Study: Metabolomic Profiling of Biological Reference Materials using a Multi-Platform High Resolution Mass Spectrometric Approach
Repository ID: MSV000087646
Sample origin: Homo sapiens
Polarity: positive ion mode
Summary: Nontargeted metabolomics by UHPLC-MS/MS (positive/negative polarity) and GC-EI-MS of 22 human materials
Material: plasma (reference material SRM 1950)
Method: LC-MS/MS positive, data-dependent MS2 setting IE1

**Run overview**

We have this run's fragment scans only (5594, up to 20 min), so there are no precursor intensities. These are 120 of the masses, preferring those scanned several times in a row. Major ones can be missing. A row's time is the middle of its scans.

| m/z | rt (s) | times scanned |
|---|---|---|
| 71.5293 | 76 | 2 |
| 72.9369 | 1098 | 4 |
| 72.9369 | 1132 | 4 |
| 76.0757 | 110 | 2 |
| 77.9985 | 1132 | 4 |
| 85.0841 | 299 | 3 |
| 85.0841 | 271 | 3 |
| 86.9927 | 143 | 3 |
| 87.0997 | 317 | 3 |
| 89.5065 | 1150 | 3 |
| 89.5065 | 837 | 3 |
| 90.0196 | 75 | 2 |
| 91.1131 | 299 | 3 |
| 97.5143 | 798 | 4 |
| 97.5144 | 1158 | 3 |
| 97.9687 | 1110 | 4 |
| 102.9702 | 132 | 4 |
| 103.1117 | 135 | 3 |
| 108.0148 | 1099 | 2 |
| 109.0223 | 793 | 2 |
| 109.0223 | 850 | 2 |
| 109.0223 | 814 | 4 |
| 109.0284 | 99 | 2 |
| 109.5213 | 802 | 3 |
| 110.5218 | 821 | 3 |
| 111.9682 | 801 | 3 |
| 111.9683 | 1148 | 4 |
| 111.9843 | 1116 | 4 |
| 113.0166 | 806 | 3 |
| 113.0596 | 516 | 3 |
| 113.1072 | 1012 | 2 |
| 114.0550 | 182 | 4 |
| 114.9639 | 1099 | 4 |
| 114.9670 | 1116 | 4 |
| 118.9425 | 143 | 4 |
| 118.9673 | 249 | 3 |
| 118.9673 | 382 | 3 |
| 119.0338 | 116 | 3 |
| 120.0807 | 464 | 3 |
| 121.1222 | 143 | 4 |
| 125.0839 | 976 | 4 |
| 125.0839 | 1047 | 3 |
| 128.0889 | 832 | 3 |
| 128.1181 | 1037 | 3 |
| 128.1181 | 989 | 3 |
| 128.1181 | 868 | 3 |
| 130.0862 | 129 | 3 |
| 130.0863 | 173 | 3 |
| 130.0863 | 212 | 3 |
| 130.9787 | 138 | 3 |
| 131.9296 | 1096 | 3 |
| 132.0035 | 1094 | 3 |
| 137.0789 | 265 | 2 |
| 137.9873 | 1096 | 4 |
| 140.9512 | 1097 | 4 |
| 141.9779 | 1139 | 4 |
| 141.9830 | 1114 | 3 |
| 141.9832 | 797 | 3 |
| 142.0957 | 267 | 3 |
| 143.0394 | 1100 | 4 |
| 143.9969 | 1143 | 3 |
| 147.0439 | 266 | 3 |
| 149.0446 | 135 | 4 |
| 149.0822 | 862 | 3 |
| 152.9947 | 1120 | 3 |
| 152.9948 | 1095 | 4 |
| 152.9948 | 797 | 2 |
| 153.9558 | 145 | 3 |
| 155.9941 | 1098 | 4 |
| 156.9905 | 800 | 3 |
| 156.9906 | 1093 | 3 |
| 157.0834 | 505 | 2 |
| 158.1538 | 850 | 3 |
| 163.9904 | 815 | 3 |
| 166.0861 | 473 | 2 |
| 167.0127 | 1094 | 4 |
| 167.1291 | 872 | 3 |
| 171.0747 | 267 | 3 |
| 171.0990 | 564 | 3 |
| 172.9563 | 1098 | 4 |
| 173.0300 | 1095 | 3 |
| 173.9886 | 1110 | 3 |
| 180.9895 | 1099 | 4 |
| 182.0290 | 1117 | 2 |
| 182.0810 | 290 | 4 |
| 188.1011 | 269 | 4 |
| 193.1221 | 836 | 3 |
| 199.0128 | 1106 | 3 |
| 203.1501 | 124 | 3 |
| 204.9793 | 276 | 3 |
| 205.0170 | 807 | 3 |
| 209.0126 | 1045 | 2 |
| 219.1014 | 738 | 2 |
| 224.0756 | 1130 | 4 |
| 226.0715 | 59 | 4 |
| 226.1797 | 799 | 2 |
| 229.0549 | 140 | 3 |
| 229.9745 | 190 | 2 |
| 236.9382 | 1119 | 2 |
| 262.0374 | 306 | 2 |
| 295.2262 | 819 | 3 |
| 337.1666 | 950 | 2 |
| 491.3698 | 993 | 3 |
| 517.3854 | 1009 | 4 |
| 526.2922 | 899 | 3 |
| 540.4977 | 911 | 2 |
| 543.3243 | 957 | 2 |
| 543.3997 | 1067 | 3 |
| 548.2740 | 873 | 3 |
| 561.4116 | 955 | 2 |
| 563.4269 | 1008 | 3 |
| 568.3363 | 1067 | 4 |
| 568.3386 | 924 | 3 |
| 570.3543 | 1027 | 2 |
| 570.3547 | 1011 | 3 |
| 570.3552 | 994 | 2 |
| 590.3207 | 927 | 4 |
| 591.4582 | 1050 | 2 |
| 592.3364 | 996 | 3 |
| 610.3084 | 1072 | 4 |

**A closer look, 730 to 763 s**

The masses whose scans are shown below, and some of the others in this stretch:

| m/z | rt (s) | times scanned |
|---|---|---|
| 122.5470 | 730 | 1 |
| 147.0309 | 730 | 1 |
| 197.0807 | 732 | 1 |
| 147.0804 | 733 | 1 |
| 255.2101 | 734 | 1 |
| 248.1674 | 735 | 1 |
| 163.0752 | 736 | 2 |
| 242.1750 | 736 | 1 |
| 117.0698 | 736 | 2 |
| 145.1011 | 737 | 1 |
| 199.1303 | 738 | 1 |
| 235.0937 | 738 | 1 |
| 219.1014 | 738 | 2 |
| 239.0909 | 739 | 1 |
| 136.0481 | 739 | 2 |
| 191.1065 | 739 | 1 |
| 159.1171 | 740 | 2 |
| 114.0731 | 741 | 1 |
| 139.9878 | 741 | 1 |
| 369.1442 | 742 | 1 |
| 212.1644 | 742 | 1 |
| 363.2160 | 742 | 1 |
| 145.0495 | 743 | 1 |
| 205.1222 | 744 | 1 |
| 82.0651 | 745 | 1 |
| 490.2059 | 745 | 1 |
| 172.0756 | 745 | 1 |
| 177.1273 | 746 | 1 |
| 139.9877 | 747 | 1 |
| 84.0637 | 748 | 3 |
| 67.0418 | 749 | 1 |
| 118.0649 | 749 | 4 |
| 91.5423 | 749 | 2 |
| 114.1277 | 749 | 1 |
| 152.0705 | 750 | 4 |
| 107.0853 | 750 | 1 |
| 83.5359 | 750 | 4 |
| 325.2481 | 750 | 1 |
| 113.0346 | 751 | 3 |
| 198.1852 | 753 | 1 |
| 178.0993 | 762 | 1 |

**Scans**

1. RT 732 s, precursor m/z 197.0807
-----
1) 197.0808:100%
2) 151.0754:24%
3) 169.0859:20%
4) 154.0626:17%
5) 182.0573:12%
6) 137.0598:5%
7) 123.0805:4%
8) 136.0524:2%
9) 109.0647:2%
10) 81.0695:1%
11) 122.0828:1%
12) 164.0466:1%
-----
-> Ion C10H13O4+, likely [M+H]+ of C10H12O4; structure open. (p = 0.98).
Chance of each structure for C10H12O4 [M+H]+: 2,6-dimethoxy-3,5-dimethylcyclohexa-2,5-diene-1,4-dione, COC1=C(C)C(=O)C(C)=C(OC)C1=O, p=0.07; Aurantiogliocladin, COC1=C(OC)C(=O)C(C)=C(C)C1=O, p=0.05; 4,5-dimethoxy-3,6-dimethylcyclohexa-3,5-diene-1,2-dione, COC1=C(C)C(=O)C(=O)C(C)=C1OC, p=0.04; something else, p=0.84
Peaks: 197.0808 C10H13O4+ (precursor); 182.0573 C9H10O4+•; 169.0859 C9H13O3+ (loss of CO); 154.0626 C8H10O3+•; 151.0754 C9H11O2+ (loss of CH2O2); 137.0598 C8H9O2+ (loss of C2H4O2); 123.0805 C8H11O+ (loss of C2H2O3); 109.0647 C7H9O+ (loss of C3H4O3); 81.0695 C6H9+

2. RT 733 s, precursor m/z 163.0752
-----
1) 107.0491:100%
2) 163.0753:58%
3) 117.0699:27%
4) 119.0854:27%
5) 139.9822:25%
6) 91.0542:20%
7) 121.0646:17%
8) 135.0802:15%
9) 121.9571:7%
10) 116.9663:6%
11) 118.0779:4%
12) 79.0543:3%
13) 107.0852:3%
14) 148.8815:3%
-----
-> Ion formula C10H11O2+; adduct and structure open. May be an in-source fragment. (p = 1.00).
Peaks: 163.0753 C10H11O2+ (precursor); 135.0802 C9H11O+ (loss of CO); 121.0646 C8H9O+ (loss of C2H2O); 119.0854 C9H11+ (loss of CO2); 117.0699 C9H9+ (loss of CH2O2); 107.0491 C7H7O+ (loss of C3H4O); 91.0542 C7H7+ (loss of C3H4O2)

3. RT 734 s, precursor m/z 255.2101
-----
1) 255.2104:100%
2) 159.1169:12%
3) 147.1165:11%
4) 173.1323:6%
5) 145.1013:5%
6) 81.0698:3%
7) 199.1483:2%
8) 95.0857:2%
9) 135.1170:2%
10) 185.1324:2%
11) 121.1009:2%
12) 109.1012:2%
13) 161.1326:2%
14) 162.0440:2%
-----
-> Ion formula C19H27+; adduct and structure open. (p = 1.00). Likely class: Steroids and steroid derivatives.
Peaks: 255.2104 C19H27+ (precursor); 199.1483 C15H19+ (loss of C4H8); 185.1324 C14H17+ (loss of C5H10); 173.1323 C13H17+ (loss of C6H10); 161.1326 C12H17+ (loss of C7H10); 159.1169 C12H15+ (loss of C7H12); 147.1165 C11H15+; 145.1013 C11H13+; 135.1170 C10H15+; 121.1009 C9H13+; 109.1012 C8H13+; 95.0857 C7H11+; 81.0698 C6H9+

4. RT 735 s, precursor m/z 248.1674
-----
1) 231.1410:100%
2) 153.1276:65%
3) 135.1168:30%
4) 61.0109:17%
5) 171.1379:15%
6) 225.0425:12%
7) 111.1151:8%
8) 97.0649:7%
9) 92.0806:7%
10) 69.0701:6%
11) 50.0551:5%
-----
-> Ion formula C12H26NO2S+; adduct and structure open. (p = 0.93).
Peaks: 231.1410 C12H23O2S+ (loss of NH3); 171.1379 C10H19O2+ (loss of C2H7NS); 153.1276 C10H17O+; 135.1168 C10H15+; 97.0649 C6H9O+; 69.0701 C5H9+; 61.0109 C2H5S+

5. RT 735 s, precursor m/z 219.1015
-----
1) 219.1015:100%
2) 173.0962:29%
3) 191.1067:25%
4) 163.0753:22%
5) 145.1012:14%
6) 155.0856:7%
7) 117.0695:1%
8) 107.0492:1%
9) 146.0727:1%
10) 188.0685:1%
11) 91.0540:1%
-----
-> Ion formula C13H15O3+; adduct and structure open. (p = 1.00). Likely class: Phenylpropanoic acids.
Peaks: 219.1015 C13H15O3+ (precursor); 191.1067 C12H15O2+ (loss of CO); 173.0962 C12H13O+ (loss of CH2O2); 163.0753 C10H11O2+ (loss of C3H4O); 155.0856 C12H11+ (loss of CH2O2 + H2O); 145.1012 C11H13+ (loss of C2H2O3)

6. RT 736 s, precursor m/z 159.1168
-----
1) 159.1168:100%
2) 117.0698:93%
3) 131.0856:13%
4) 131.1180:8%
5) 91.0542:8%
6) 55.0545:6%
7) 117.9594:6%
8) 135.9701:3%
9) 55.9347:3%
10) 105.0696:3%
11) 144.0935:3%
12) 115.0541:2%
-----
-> Ion formula C12H15+; adduct and structure open. (p = 0.99).
Peaks: 159.1168 C12H15+ (precursor); 131.0856 C10H11+ (loss of C2H4); 117.0698 C9H9+ (loss of C3H6); 91.0542 C7H7+ (loss of C5H8); 55.0545 C4H7+

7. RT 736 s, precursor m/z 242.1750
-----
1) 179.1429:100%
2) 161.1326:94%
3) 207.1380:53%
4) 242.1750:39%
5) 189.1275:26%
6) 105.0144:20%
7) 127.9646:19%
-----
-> Ion C13H24NO3+, likely [M+NH4]+ of C13H20O3; structure open. (p = 0.93).
Peaks: 242.1750 C13H24NO3+ (precursor); 207.1380 C13H19O2+ (loss of H2O + NH3); 189.1275 C13H17O+ (loss of 2 H2O + NH3); 179.1429 C12H19O+ (loss of CH5NO2); 161.1326 C12H17+

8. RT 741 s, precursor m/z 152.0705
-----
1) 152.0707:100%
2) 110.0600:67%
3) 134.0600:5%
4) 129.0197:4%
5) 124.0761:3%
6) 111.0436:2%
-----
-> Ion formula C8H10NO2+; adduct and structure open. (p = 1.00).
Peaks: 152.0707 C8H10NO2+ (precursor); 134.0600 C8H8NO+ (loss of H2O); 124.0761 C7H10NO+ (loss of CO); 110.0600 C6H8NO+ (loss of C2H2O)

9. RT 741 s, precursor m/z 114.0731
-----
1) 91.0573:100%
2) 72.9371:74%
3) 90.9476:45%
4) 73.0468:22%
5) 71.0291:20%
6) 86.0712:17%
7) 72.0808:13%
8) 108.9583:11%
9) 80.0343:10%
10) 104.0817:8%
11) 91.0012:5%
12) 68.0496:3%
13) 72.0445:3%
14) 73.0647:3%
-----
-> Unknown.

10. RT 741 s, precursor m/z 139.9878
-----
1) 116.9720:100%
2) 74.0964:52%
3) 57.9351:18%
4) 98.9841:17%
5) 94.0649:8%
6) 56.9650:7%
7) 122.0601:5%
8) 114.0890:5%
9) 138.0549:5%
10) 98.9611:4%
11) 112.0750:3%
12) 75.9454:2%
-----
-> Likely inorganic or metal-containing ion. (p = 0.80)

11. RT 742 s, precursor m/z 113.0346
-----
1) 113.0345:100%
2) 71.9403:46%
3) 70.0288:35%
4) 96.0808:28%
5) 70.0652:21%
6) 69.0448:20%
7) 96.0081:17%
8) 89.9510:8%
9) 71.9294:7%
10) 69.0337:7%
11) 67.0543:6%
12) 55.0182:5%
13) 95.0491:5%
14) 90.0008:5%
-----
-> Tentatively Uracil, O=c1cc[nH]c(=O)[nH]1 (C4H4N2O2, [M+H]+).

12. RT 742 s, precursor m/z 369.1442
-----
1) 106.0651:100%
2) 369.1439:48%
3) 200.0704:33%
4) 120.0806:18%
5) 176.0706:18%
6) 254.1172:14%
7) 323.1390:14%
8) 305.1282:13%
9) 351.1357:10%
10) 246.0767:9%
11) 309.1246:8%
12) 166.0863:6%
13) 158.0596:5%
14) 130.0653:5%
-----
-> Ion C20H21N2O5+, likely [M+H]+ of C20H20N2O5; structure open. (p = 0.98).
Chance of each structure for C20H20N2O5 [M+H]+: O=C(O)CC(N=Cc1ccccc1)C(=O)NC(Cc1ccccc1)C(=O)O (in silico), p=0.13; O=C(O)CC1NC(c2ccccc2)N(C(Cc2ccccc2)C(=O)O)C1=O (in silico), p=0.05; something else, p=0.82
Peaks: 369.1439 C20H21N2O5+ (precursor); 323.1390 C19H19N2O3+ (loss of CH2O2); 305.1282 C19H17N2O2+ (loss of CH2O2 + H2O); 254.1172 C16H16NO2+; 246.0767 C13H12NO4+; 200.0704 C12H10NO2+; 176.0706 C10H10NO2+; 166.0863 C9H12NO2+; 158.0596 C10H8NO+; 130.0653 C9H8N+; 120.0806 C8H10N+; 106.0651 C7H8N+

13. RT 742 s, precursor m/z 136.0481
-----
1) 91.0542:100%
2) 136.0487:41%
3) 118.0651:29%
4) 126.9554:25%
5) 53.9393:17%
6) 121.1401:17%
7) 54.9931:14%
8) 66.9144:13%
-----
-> Not annotated.

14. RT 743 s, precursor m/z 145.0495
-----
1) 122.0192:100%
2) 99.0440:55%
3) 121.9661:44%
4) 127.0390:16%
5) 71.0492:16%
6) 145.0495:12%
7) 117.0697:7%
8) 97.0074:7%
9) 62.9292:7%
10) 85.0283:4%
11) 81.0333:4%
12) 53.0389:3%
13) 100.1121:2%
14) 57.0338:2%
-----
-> Ion formula C6H9O4+; adduct and structure open. Much of the strong signal is not assigned to this ion.

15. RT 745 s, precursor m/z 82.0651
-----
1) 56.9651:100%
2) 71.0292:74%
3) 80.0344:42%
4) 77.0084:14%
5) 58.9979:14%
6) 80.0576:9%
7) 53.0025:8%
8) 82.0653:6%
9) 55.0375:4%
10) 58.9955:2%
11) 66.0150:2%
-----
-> Ion formula C5H8N+; adduct and structure open. This ion alone may not settle the call. Much of the strong signal is not assigned to this ion.

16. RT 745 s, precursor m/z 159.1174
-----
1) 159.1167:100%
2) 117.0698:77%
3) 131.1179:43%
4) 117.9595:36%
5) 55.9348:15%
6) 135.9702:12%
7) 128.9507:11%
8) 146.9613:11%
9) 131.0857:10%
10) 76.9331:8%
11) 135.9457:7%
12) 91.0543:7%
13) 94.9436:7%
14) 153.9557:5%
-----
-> Best ion formula, uncertain: C12H15+.

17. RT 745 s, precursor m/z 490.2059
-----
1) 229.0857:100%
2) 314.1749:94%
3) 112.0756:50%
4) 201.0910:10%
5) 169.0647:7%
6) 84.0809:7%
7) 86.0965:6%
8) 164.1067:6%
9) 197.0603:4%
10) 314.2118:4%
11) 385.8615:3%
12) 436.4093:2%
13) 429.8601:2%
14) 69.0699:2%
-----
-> Ion C25H32NO9+, likely [M+H]+ of C25H31NO9; structure open. (p = 0.88). Likely class: Organooxygen compounds.
Chance of each structure for C25H31NO9 [M+H]+: COc1cc(C=CC=CC=CC(=O)N2CCCCC2)ccc1OC1OC(C(=O)O)C(O)C(O)C1O (in silico), p=0.15; something else, p=0.85
Peaks: 314.1749 C19H24NO3+; 229.0857 C14H13O3+; 201.0910 C13H13O2+; 169.0647 C12H9O+; 164.1067 C10H14NO+; 112.0756 C6H10NO+; 86.0965 C5H12N+; 84.0809 C5H10N+

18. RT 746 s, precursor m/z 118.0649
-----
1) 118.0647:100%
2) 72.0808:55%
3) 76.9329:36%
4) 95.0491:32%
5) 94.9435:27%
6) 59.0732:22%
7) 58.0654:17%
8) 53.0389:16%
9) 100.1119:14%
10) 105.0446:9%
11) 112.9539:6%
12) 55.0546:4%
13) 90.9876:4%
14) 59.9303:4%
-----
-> Ion formula C8H8N+; adduct and structure open.

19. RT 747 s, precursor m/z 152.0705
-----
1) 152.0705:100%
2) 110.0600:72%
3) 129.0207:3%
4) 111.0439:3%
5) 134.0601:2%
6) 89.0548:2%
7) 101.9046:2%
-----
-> Ion formula C8H10NO2+; adduct and structure open. (p = 1.00).
Peaks: 152.0705 C8H10NO2+ (precursor); 110.0600 C6H8NO+ (loss of C2H2O)

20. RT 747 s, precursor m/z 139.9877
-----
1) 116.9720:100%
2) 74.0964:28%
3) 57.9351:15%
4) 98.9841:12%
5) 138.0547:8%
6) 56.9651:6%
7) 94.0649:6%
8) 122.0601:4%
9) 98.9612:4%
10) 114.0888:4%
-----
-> Likely inorganic or metal-containing ion. (p = 0.80)

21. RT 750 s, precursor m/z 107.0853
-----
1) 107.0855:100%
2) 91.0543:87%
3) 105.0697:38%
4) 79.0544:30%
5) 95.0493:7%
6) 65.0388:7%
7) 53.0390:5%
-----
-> Ion formula C8H11+; adduct and structure open. (p = 1.00).
Peaks: 107.0855 C8H11+ (precursor); 91.0543 C7H7+ (loss of CH4); 79.0544 C6H7+ (loss of C2H4); 65.0388 C5H5+ (loss of C3H6); 53.0390 C4H5+ (loss of C4H6)

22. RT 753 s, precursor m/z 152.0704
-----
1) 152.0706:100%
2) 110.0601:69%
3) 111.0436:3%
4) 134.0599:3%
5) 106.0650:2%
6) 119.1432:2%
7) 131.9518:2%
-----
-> Ion formula C8H10NO2+; adduct and structure open. (p = 1.00).
Peaks: 152.0706 C8H10NO2+ (precursor); 134.0599 C8H8NO+ (loss of H2O); 111.0436 C6H7O2+ (loss of C2H3N); 110.0601 C6H8NO+ (loss of C2H2O)

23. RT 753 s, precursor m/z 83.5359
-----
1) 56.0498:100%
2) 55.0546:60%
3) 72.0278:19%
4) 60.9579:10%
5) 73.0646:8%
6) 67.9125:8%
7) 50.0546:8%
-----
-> Unassigned.

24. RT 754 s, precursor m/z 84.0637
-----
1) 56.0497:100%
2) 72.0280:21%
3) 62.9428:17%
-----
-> Ion C4H7N2+, likely [M+H]+ of C4H6N2; structure open. What was isolated is the M+1 isotope of that ion. (p = 0.75)

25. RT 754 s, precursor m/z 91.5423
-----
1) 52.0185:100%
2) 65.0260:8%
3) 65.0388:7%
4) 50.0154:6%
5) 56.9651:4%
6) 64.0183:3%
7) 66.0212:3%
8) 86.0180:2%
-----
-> Not annotated.

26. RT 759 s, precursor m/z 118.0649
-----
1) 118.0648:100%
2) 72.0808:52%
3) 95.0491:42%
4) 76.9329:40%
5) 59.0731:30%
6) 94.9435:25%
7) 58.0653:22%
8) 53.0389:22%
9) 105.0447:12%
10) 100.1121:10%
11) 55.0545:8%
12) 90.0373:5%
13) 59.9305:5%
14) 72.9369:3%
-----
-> Ion formula C8H8N+; adduct and structure open.

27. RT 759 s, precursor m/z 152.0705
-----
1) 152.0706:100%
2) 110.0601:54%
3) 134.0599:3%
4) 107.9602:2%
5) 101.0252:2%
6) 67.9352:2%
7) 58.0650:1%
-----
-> Ion formula C8H10NO2+; adduct and structure open. (p = 1.00).
Peaks: 152.0706 C8H10NO2+ (precursor); 134.0599 C8H8NO+ (loss of H2O); 110.0601 C6H8NO+ (loss of C2H2O)

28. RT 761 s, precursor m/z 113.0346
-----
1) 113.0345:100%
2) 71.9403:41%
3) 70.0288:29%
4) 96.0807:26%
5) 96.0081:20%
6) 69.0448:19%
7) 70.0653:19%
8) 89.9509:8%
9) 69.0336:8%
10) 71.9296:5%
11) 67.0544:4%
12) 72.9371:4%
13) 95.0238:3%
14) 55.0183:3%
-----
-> Tentatively Uracil, O=c1cc[nH]c(=O)[nH]1 (C4H4N2O2, [M+H]+).

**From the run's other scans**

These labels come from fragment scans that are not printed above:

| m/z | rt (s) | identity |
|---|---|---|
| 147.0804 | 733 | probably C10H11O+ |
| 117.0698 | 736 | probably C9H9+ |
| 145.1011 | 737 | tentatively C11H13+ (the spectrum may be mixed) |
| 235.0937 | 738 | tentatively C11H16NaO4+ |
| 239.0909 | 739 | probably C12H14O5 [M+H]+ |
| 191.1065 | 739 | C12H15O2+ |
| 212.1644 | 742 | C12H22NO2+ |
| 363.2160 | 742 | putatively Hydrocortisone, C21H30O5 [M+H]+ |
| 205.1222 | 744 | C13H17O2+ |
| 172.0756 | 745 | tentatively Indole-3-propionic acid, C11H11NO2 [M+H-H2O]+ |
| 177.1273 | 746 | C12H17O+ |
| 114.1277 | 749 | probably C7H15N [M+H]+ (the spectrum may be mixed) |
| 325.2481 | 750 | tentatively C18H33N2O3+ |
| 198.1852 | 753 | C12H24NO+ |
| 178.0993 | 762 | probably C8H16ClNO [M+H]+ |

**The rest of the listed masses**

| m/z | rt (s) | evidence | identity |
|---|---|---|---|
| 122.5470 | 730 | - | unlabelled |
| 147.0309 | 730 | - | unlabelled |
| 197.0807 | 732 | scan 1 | probably C10H12O4 [M+H]+ |
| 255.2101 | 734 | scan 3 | C19H27+ |
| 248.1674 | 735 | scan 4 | C12H26NO2S+ |
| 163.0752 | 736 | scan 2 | C10H11O2+ |
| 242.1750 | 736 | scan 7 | probably C13H20O3 [M+NH4]+ |
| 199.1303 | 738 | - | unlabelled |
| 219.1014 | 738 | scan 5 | C13H15O3+ |
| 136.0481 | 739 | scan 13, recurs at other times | unlabelled (perhaps background, or a peak's tail) |
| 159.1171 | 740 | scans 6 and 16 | C12H15+ |
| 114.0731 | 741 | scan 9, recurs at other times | unlabelled (perhaps background, or a peak's tail) |
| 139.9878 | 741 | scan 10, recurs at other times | probably an inorganic or metal-containing ion (perhaps background, or a peak's tail) |
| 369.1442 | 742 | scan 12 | probably C20H20N2O5 [M+H]+ |
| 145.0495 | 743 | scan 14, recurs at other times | probably C6H9O4+ (the spectrum may be mixed) (perhaps background, or a peak's tail) |
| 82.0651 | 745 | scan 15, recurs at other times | probably C5H8N+ (the spectrum may be mixed) (perhaps background, or a peak's tail) |
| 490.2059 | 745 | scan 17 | probably C25H31NO9 [M+H]+ |
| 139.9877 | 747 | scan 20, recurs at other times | probably an inorganic or metal-containing ion (perhaps background, or a peak's tail) |
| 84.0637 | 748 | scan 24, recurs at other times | perhaps an isotope peak of C4H7N2+ (perhaps background, or a peak's tail) |
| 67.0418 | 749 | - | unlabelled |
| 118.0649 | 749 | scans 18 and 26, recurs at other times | probably C8H8N+ (perhaps background, or a peak's tail) |
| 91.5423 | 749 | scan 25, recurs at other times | unlabelled (perhaps background, or a peak's tail) |
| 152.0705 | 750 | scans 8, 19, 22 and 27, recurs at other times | C8H10NO2+ (perhaps background, or a peak's tail) |
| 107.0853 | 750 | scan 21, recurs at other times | C8H11+ (perhaps background, or a peak's tail) |
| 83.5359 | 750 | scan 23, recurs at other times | unlabelled (perhaps background, or a peak's tail) |
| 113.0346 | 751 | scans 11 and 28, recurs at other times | tentatively Uracil, C4H4N2O2 [M+H]+ (perhaps background, or a peak's tail) |